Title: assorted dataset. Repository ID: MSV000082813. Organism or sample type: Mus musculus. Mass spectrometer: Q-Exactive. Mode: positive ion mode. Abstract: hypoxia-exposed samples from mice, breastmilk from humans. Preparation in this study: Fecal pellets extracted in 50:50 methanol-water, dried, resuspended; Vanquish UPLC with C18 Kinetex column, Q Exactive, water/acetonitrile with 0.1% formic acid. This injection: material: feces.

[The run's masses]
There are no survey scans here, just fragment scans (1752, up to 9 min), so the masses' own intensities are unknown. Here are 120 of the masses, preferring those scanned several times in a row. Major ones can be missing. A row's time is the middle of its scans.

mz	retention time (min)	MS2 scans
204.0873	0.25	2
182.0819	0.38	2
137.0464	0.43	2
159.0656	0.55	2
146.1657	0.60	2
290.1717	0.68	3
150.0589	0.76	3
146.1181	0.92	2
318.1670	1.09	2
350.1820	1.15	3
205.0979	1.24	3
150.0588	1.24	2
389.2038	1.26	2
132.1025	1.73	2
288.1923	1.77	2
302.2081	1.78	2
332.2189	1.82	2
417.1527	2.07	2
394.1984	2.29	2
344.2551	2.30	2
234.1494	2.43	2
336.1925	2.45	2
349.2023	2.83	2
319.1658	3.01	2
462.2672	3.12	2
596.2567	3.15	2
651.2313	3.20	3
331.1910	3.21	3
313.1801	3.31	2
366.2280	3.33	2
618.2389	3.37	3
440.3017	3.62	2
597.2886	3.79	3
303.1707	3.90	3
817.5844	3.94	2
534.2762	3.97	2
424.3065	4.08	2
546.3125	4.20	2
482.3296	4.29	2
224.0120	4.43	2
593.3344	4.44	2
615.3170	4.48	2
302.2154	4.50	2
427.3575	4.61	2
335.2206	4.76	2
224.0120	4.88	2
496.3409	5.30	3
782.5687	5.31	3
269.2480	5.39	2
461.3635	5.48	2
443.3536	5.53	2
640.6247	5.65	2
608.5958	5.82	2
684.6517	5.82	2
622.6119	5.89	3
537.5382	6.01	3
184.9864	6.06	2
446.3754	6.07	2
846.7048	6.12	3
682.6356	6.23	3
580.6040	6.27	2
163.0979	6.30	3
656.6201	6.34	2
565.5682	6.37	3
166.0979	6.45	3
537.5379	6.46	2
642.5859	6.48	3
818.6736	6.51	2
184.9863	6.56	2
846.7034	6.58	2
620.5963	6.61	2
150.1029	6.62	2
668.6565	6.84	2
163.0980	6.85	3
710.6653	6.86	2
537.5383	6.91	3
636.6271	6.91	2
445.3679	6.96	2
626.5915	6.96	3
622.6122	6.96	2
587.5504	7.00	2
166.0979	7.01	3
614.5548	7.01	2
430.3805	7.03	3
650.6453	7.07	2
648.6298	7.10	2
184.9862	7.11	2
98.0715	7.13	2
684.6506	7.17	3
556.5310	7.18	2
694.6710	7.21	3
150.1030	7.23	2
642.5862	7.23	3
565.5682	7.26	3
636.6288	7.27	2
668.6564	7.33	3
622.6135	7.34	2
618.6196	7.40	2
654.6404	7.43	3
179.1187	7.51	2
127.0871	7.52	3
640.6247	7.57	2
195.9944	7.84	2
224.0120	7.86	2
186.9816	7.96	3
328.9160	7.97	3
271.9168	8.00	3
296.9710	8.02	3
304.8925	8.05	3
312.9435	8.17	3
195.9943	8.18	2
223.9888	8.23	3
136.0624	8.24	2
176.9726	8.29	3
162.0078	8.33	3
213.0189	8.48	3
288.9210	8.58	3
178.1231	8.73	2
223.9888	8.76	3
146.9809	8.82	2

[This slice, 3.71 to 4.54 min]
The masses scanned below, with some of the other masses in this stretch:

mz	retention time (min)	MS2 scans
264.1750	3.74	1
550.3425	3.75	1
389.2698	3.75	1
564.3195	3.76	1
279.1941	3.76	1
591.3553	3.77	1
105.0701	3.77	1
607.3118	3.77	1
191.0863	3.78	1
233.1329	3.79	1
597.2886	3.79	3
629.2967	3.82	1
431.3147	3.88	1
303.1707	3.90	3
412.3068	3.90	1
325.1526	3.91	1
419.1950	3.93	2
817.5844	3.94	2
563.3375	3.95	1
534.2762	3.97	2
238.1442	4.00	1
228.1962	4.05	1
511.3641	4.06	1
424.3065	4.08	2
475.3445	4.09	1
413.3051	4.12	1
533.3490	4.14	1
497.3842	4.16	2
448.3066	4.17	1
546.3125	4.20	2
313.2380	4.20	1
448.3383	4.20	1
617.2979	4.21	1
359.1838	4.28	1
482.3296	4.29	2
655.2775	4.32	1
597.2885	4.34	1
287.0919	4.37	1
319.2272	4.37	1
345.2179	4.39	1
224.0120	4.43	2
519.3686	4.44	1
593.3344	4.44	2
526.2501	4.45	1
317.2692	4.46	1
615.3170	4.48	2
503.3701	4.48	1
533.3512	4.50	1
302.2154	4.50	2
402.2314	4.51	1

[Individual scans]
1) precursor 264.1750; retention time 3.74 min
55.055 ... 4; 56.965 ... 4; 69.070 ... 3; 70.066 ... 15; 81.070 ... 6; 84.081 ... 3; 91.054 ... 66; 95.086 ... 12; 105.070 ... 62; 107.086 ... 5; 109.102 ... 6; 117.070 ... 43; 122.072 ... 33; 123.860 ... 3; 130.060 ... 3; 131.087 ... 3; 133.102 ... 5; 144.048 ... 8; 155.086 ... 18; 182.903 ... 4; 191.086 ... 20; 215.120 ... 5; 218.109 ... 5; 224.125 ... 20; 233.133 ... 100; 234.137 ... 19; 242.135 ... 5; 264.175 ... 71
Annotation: [M+H]+ of C19H21N, probably Nortriptyline, CNCCC=C1c2ccccc2CCc2ccccc21. Class: Dibenzocycloheptenes.
Assigned peaks: m/z 264.175 precursor; m/z 233.133 C18H17+; m/z 191.086 C15H11+; m/z 155.086 C12H11+; m/z 133.102 C10H13+; m/z 117.070 C9H9+; m/z 109.102 C8H13+; m/z 107.086 C8H11+; m/z 105.070 C8H9+; m/z 95.086 C7H11+; m/z 91.054 C7H7+ benzyl/tropylium; m/z 81.070 C6H9+; m/z 70.066 C4H8N+
Candidates for C19H21N [M+H]+, with the chance of each: Nortriptyline, CNCCC=C1c2ccccc2CCc2ccccc21 (0.71); something else (0.29)

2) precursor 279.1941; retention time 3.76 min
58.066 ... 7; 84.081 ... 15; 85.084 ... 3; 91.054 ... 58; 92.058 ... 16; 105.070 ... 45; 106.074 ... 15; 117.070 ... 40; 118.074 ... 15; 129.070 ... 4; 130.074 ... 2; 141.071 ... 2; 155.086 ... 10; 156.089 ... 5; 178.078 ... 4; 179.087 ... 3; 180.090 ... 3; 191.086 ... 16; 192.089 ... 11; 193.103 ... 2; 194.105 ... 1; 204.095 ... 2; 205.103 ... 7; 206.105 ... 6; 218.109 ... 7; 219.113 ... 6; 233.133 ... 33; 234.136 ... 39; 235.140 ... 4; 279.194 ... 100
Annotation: Mass differences fit C2H7N to 234.136. Fragments with one fitting formula: 117.070 C9H9+, 105.070 C8H9+, 91.054 C7H7+, 84.081 C5H10N+, 58.066 C3H8N+. Often a marker: 91.054 (benzyl or tropylium), 84.081 (lysine or pipecolate immonium); isomers are possible. No formula scored well. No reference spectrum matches.

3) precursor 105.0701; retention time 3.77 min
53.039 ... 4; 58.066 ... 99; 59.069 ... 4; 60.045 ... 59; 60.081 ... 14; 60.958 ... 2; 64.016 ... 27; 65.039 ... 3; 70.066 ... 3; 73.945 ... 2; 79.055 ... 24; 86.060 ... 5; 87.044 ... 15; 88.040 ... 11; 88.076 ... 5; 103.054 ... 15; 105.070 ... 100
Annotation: Ion formula probably C8H9+. Possibly formed in the source.

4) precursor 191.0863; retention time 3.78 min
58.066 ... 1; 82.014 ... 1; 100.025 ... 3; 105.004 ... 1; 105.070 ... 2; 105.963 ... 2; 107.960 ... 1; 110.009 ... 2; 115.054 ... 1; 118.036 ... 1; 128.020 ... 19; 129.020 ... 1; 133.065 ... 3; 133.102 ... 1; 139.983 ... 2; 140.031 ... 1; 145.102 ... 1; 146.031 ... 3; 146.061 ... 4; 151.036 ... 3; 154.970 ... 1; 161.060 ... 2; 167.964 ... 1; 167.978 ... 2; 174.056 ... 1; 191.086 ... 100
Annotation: Composition C15H11+; not identified further. Possibly formed in the source.

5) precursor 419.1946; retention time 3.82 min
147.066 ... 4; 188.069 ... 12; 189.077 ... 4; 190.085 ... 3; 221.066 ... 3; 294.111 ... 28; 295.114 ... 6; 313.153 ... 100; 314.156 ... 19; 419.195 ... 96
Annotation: Ion formula probably C23H28N2NaO4+.
Assigned peaks: m/z 419.195 precursor; m/z 313.153 C16H22N2NaO3+; m/z 294.111 C16H17NNaO3+; m/z 188.069 C9H11NNaO2+; m/z 147.066 C6H11O4+

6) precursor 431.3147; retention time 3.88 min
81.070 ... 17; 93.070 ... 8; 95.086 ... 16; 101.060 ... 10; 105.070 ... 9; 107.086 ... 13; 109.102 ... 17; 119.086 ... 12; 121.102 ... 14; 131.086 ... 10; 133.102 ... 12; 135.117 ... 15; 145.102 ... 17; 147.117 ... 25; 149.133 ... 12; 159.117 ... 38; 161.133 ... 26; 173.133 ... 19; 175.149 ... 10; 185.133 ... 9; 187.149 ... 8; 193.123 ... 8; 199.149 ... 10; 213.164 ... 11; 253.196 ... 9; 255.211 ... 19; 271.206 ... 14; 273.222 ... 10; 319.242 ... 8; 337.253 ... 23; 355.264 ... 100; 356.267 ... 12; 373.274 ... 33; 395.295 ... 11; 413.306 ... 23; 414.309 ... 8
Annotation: [M+H-2H2O]+ of C27H46O6; a weak lead is CC(CCC(=O)OCCCO)C1CCC2C3C(O)C(O)C4CC(O)CCC4(C)C3CCC12C or something close to it.
Assigned peaks: m/z 413.306 C27H41O3+; m/z 395.295 C27H39O2+; m/z 373.274 C24H37O3+; m/z 355.264 C24H35O2+; m/z 337.253 C24H33O+; m/z 319.242 C24H31+; m/z 273.222 C19H29O+; m/z 271.206 C19H27O+; m/z 255.211 C19H27+; m/z 253.196 C19H25+; m/z 213.164 C16H21+; m/z 199.149 C15H19+; m/z 193.123 C12H17O2+; m/z 187.149 C14H19+; m/z 185.133 C14H17+; m/z 175.149 C13H19+; m/z 173.133 C13H17+; m/z 161.133 C12H17+; m/z 159.117 C12H15+; m/z 149.133 C11H17+; m/z 147.117 C11H15+; m/z 145.102 C11H13+; m/z 135.117 C10H15+; m/z 133.102 C10H13+; m/z 131.086 C10H11+; m/z 121.102 C9H13+; m/z 119.086 C9H11+; m/z 109.102 C8H13+; m/z 107.086 C8H11+; m/z 105.070 C8H9+; m/z 101.060 C5H9O2+; m/z 95.086 C7H11+; m/z 93.070 C7H9+; m/z 81.070 C6H9+
Candidates for C27H46O6 [M+H-2H2O]+, with the chance of each: CC(CCC(=O)OCCCO)C1CCC2C3C(O)C(O)C4CC(O)CCC4(C)C3CCC12C (0.10); something else (0.90)

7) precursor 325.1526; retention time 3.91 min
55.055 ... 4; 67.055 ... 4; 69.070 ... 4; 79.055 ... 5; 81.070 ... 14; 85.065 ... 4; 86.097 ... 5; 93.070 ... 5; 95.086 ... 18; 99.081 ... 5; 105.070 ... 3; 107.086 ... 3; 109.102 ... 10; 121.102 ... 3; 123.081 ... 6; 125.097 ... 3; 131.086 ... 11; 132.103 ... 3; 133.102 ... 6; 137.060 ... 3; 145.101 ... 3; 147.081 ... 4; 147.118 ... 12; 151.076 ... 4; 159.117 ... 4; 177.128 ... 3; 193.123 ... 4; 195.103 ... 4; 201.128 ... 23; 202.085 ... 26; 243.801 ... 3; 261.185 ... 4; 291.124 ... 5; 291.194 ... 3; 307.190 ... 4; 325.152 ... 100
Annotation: Likely formula C17H22N2O3 ([M+Na]+, ion C17H22N2NaO3+). Another ion of the same compound would help confirm this.
Assigned peaks: m/z 325.152 precursor; m/z 202.085 C10H13NNaO2+; m/z 201.128 C14H17O+; m/z 195.103 C11H15O3+; m/z 193.123 C12H17O2+; m/z 177.128 C12H17O+; m/z 159.117 C12H15+; m/z 151.076 C9H11O2+; m/z 147.118 C11H15+; m/z 147.081 C10H11O+; m/z 145.101 C11H13+; m/z 137.060 C8H9O2+; m/z 133.102 C10H13+; m/z 132.103 C6H14NO2+; m/z 131.086 C10H11+; m/z 125.097 C8H13O+; m/z 123.081 C8H11O+; m/z 121.102 C9H13+; m/z 109.102 C8H13+; m/z 107.086 C8H11+; m/z 105.070 C8H9+; m/z 99.081 C6H11O+; m/z 95.086 C7H11+; m/z 93.070 C7H9+; m/z 86.097 C5H12N+; m/z 85.065 C5H9O+; m/z 81.070 C6H9+; m/z 79.055 C6H7+; m/z 69.070 C5H9+; m/z 67.055 C5H7+; m/z 55.055 C4H7+

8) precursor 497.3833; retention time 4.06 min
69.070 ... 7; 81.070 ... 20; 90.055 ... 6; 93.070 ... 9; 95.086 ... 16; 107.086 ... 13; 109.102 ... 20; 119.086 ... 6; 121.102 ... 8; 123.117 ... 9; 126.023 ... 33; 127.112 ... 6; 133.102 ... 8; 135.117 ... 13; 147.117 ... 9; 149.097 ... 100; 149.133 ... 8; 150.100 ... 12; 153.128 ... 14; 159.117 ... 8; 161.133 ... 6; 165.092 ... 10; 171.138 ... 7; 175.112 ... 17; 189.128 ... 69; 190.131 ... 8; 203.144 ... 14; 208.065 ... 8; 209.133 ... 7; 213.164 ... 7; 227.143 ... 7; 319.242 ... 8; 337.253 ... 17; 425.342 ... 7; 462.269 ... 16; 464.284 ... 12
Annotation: Fragments with one fitting formula: 161.133 C12H17+, 159.117 C12H15+, 153.128 C10H17O+, 149.133 C11H17+, 149.097 C10H13O+, 147.117 C11H15+, 135.117 C10H15+, 133.102 C10H13+, 127.112 C8H15O+, 123.117 C9H15+, 121.102 C9H13+, 119.086 C9H11+, 109.102 C8H13+, 107.086 C8H11+, 95.086 C7H11+, 93.070 C7H9+, 90.055 C3H8NO2+, 81.070 C6H9+, 69.070 C5H9+. No formula scored well. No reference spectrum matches.

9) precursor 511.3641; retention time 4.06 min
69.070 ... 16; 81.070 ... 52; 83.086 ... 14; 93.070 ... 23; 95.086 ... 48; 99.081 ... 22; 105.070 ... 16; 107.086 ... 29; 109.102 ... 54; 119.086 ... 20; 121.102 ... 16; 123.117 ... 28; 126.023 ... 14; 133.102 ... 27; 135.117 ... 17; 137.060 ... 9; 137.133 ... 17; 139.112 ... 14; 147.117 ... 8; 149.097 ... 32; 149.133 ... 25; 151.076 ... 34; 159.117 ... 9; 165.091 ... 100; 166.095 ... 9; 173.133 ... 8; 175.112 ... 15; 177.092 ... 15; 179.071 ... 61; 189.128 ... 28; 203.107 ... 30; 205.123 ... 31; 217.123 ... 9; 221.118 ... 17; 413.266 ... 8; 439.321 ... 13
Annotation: Likely formula C29H50O7 ([M+H]+, ion C29H51O7+).
Assigned peaks: m/z 439.321 C29H43O3+; m/z 221.118 C13H17O3+; m/z 217.123 C14H17O2+; m/z 205.123 C13H17O2+; m/z 203.107 C13H15O2+; m/z 189.128 C13H17O+; m/z 179.071 C10H11O3+; m/z 177.092 C11H13O2+; m/z 175.112 C12H15O+; m/z 173.133 C13H17+; m/z 165.091 C10H13O2+; m/z 159.117 C12H15+; m/z 151.076 C9H11O2+; m/z 149.133 C11H17+; m/z 149.097 C10H13O+; m/z 147.117 C11H15+; m/z 139.112 C9H15O+; m/z 137.133 C10H17+; m/z 137.060 C8H9O2+; m/z 135.117 C10H15+; m/z 133.102 C10H13+; m/z 123.117 C9H15+; m/z 121.102 C9H13+; m/z 119.086 C9H11+; m/z 109.102 C8H13+; m/z 107.086 C8H11+; m/z 105.070 C8H9+; m/z 99.081 C6H11O+; m/z 95.086 C7H11+; m/z 93.070 C7H9+; m/z 83.086 C6H11+; m/z 81.070 C6H9+; m/z 69.070 C5H9+
Candidates for C29H50O7 [M+H]+, with the chance of each: CC1=C(C)C(=O)C(CCC(C)(O)CCCC(C)(O)CCCC(C)(O)CCC(O)C(C)(C)O)=C(C)C1=O (in silico) (0.12); something else (0.88)

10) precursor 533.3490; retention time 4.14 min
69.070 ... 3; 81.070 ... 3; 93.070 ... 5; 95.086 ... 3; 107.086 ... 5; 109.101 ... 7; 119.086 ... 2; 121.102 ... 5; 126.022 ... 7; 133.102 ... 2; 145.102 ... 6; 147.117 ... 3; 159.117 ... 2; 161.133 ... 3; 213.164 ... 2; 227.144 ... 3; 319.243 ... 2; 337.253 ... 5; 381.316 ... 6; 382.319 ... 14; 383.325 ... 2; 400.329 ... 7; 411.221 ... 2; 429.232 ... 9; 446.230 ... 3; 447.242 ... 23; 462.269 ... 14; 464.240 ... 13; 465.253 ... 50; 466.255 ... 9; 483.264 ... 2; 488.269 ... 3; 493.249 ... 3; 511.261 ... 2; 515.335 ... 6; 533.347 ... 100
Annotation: Fragments with one fitting formula: 161.133 C12H17+, 147.117 C11H15+, 145.102 C11H13+, 121.102 C9H13+, 109.101 C8H13+, 107.086 C8H11+, 95.086 C7H11+, 93.070 C7H9+, 81.070 C6H9+, 69.070 C5H9+. No formula scored well. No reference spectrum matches.

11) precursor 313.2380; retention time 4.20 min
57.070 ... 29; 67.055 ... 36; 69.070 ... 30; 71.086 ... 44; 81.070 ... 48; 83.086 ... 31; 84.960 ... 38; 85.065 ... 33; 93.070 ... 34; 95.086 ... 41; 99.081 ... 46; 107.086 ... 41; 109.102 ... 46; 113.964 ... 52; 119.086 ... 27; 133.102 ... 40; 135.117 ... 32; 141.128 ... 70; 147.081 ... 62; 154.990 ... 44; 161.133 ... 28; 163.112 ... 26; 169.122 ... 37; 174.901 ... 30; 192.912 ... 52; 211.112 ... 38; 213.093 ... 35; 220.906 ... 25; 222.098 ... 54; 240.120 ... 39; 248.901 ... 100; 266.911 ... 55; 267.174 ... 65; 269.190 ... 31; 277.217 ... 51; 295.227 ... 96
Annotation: Composition C18H33O4+; not identified further.
Assigned peaks: m/z 295.227 C18H31O3+; m/z 277.217 C18H29O2+; m/z 169.122 C10H17O2+; m/z 163.112 C11H15O+; m/z 161.133 C12H17+; m/z 147.081 C10H11O+; m/z 141.128 C9H17O+; m/z 135.117 C10H15+; m/z 133.102 C10H13+; m/z 119.086 C9H11+; m/z 109.102 C8H13+; m/z 107.086 C8H11+; m/z 99.081 C6H11O+; m/z 95.086 C7H11+; m/z 93.070 C7H9+; m/z 85.065 C5H9O+; m/z 83.086 C6H11+; m/z 81.070 C6H9+; m/z 71.086 C5H11+; m/z 69.070 C5H9+; m/z 67.055 C5H7+; m/z 57.070 C4H9+

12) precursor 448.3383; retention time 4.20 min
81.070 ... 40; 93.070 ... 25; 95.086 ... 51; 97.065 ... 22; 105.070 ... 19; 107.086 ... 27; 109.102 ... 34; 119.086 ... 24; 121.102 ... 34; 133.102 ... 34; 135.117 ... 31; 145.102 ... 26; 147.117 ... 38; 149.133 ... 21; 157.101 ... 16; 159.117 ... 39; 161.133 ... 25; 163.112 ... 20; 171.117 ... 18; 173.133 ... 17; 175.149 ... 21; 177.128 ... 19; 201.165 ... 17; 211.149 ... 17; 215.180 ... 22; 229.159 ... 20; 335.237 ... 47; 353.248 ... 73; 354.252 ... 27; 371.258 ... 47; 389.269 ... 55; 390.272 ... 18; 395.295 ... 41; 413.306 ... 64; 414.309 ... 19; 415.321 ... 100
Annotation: Fragments with one fitting formula: 173.133 C13H17+, 171.117 C13H15+, 163.112 C11H15O+, 161.133 C12H17+, 159.117 C12H15+, 157.101 C12H13+, 149.133 C11H17+, 147.117 C11H15+, 145.102 C11H13+, 135.117 C10H15+, 133.102 C10H13+, 121.102 C9H13+, 119.086 C9H11+, 109.102 C8H13+, 107.086 C8H11+, 105.070 C8H9+, 97.065 C6H9O+, 95.086 C7H11+, 93.070 C7H9+, 81.070 C6H9+. No formula scored well. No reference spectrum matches.

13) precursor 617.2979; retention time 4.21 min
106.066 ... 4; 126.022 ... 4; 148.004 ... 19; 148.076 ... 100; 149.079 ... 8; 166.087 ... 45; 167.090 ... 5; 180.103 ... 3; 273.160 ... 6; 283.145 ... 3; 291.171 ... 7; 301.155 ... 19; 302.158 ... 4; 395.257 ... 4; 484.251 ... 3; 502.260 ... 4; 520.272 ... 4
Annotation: Likely formula C34H40N4O7 ([M+H]+, ion C34H41N4O7+). This scan alone may not settle the call.
Assigned peaks: m/z 301.155 C17H21N2O3+; m/z 291.171 C16H23N2O3+; m/z 273.160 C16H21N2O2+; m/z 166.087 C9H12NO2+; m/z 148.076 C9H10NO+

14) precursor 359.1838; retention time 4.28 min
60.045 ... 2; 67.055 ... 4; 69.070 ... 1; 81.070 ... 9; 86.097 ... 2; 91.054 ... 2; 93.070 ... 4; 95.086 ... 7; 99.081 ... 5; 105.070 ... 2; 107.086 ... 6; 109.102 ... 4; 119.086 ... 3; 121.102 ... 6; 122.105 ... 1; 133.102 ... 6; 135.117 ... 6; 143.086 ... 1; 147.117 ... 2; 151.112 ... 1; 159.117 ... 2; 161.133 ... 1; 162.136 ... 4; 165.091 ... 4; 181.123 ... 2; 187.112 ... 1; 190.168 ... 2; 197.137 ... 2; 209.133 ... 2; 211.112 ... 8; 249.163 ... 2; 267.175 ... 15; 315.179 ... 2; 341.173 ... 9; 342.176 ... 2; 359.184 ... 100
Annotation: Mass differences fit H2O to 341.173. Fragments with one fitting formula: 161.133 C12H17+, 159.117 C12H15+, 151.112 C10H15O+, 147.117 C11H15+, 143.086 C11H11+, 135.117 C10H15+, 133.102 C10H13+, 121.102 C9H13+, 119.086 C9H11+, 109.102 C8H13+, 107.086 C8H11+, 105.070 C8H9+, 99.081 C6H11O+, 95.086 C7H11+, 93.070 C7H9+, 91.054 C7H7+, 86.097 C5H12N+, 81.070 C6H9+, 69.070 C5H9+, 67.055 C5H7+, 60.045 C2H6NO+. No formula scored well. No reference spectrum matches.

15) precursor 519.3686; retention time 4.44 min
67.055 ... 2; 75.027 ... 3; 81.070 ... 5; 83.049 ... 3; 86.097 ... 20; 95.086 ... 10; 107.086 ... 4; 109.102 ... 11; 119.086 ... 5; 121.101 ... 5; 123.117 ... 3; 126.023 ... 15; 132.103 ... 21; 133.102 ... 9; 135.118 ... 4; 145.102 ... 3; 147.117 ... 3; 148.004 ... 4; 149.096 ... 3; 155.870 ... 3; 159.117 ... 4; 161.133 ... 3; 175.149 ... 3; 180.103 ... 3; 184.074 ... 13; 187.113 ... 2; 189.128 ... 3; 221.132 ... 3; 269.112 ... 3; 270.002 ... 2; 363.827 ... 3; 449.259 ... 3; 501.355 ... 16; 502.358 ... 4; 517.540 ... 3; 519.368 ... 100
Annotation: Fragments with one fitting formula: 161.133 C12H17+, 159.117 C12H15+, 147.117 C11H15+, 145.102 C11H13+, 135.118 C10H15+, 133.102 C10H13+, 132.103 C6H14NO2+, 123.117 C9H15+, 121.101 C9H13+, 119.086 C9H11+, 109.102 C8H13+, 107.086 C8H11+, 95.086 C7H11+, 86.097 C5H12N+, 83.049 C5H7O+, 81.070 C6H9+, 67.055 C5H7+. No formula scored well. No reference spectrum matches.

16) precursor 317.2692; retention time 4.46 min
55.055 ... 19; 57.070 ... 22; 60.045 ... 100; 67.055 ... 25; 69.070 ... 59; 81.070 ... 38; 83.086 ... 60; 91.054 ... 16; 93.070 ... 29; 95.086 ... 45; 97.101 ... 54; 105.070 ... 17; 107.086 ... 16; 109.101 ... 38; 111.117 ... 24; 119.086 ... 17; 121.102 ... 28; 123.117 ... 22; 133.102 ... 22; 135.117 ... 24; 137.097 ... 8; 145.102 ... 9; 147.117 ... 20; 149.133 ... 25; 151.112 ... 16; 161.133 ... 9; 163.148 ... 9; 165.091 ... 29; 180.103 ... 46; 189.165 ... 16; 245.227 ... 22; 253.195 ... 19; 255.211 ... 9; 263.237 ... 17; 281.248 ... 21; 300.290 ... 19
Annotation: Composition C18H37O4+; not identified further.
Assigned peaks: m/z 281.248 C18H33O2+; m/z 263.237 C18H31O+; m/z 245.227 C18H29+; m/z 163.148 C12H19+; m/z 161.133 C12H17+; m/z 151.112 C10H15O+; m/z 149.133 C11H17+; m/z 147.117 C11H15+; m/z 145.102 C11H13+; m/z 137.097 C9H13O+; m/z 135.117 C10H15+; m/z 133.102 C10H13+; m/z 123.117 C9H15+; m/z 121.102 C9H13+; m/z 119.086 C9H11+; m/z 111.117 C8H15+; m/z 109.101 C8H13+; m/z 107.086 C8H11+; m/z 105.070 C8H9+; m/z 97.101 C7H13+; m/z 95.086 C7H11+; m/z 93.070 C7H9+; m/z 91.054 C7H7+; m/z 83.086 C6H11+; m/z 81.070 C6H9+; m/z 69.070 C5H9+; m/z 67.055 C5H7+; m/z 57.070 C4H9+; m/z 55.055 C4H7+

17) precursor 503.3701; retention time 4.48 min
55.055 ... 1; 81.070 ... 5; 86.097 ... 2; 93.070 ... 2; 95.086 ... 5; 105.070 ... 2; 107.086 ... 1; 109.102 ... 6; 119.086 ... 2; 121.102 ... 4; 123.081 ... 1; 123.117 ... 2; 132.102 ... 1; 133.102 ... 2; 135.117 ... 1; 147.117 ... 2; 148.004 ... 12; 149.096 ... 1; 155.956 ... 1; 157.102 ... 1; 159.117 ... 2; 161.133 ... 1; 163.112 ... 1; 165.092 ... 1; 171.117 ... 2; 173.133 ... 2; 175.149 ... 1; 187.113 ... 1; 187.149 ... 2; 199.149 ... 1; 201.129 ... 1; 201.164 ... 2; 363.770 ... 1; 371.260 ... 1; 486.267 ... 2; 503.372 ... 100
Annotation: Fragments with one fitting formula: 173.133 C13H17+, 171.117 C13H15+, 161.133 C12H17+, 159.117 C12H15+, 157.102 C12H13+, 149.096 C10H13O+, 147.117 C11H15+, 135.117 C10H15+, 133.102 C10H13+, 132.102 C6H14NO2+, 123.117 C9H15+, 123.081 C8H11O+, 121.102 C9H13+, 119.086 C9H11+, 109.102 C8H13+, 107.086 C8H11+, 105.070 C8H9+, 95.086 C7H11+, 93.070 C7H9+, 86.097 C5H12N+, 81.070 C6H9+, 55.055 C4H7+. No formula scored well. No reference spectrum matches.

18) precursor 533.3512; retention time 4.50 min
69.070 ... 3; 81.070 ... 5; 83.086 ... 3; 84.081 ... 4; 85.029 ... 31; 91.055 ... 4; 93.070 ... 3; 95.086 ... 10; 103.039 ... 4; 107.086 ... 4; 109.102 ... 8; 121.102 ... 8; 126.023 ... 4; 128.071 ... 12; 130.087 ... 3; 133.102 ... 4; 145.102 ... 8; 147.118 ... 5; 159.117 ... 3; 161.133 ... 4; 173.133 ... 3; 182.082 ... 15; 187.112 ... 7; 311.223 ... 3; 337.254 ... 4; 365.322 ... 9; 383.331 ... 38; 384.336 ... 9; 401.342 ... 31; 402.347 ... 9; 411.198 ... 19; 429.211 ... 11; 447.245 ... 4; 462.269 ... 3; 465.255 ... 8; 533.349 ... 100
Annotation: Fragments with one fitting formula: 173.133 C13H17+, 161.133 C12H17+, 159.117 C12H15+, 147.118 C11H15+, 145.102 C11H13+, 133.102 C10H13+, 130.087 C6H12NO2+, 128.071 C6H10NO2+, 121.102 C9H13+, 109.102 C8H13+, 107.086 C8H11+, 103.039 C4H7O3+, 95.086 C7H11+, 93.070 C7H9+, 91.055 C7H7+, 85.029 C4H5O2+, 84.081 C5H10N+, 83.086 C6H11+, 81.070 C6H9+, 69.070 C5H9+. No formula scored well. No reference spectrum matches.

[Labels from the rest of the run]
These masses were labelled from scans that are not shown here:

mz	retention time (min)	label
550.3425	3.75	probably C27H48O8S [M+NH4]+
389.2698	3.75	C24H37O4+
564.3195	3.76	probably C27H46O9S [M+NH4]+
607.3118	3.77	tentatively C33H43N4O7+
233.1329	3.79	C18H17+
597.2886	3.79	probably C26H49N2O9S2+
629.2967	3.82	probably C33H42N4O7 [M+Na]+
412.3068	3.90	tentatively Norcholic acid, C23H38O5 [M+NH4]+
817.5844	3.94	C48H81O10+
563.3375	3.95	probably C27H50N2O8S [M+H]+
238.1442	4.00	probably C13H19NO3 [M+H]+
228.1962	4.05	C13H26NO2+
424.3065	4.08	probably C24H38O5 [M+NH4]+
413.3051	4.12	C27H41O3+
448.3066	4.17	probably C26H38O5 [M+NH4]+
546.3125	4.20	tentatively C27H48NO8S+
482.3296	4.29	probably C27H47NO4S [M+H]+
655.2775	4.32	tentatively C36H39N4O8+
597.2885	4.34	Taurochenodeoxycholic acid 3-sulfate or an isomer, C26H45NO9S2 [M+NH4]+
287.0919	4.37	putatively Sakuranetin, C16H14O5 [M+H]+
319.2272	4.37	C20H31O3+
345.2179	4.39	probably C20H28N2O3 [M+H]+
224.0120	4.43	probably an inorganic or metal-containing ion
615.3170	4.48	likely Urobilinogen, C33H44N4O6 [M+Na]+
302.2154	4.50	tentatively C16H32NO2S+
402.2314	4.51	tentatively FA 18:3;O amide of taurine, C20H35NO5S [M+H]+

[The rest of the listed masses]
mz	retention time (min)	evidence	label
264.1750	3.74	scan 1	likely Nortriptyline, C19H21N [M+H]+
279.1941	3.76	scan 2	unknown
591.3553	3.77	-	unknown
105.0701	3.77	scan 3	tentatively C8H9+
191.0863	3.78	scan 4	probably C15H11+
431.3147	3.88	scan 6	tentatively CC(CCC(=O)OCCCO)C1CCC2C3C(O)C(O)C4CC(O)CCC4(C)C3CCC12C or an isomer, C27H46O6 [M+H-2H2O]+
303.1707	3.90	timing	probably [M+H]+ of the molecule that gives 325.1526 (C17H22N2O3)
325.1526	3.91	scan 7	probably C17H22N2O3 [M+Na]+
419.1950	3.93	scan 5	tentatively C23H28N2NaO4+
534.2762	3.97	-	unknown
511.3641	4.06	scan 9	probably C29H50O7 [M+H]+
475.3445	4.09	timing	probably [M+H-2H2O]+ of the molecule that gives 511.3641 (C29H50O7)
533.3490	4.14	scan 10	unknown
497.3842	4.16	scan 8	unknown
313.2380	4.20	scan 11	C18H33O4+
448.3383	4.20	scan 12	unknown
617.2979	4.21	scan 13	probably C34H40N4O7 [M+H]+
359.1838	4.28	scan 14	unknown
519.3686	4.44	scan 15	unknown
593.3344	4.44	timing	probably [M+H]+ of the molecule that gives 615.3170 (likely Urobilinogen)
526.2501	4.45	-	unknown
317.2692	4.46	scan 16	C18H37O4+
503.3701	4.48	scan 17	unknown
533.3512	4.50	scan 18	unknown

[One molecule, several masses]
- At 3.91 min, 2 masses probably come from one molecule, C17H22N2O3: 325.1526 [M+Na]+ and 303.1707 [M+H]+.
- At 4.06 min, 2 masses probably come from one molecule, C29H50O7: 511.3641 [M+H]+ and 475.3445 [M+H-2H2O]+.
- At 4.48 min, 2 masses probably come from one molecule, likely Urobilinogen (C33H44N4O6): 615.3170 [M+Na]+ and 593.3344 [M+H]+.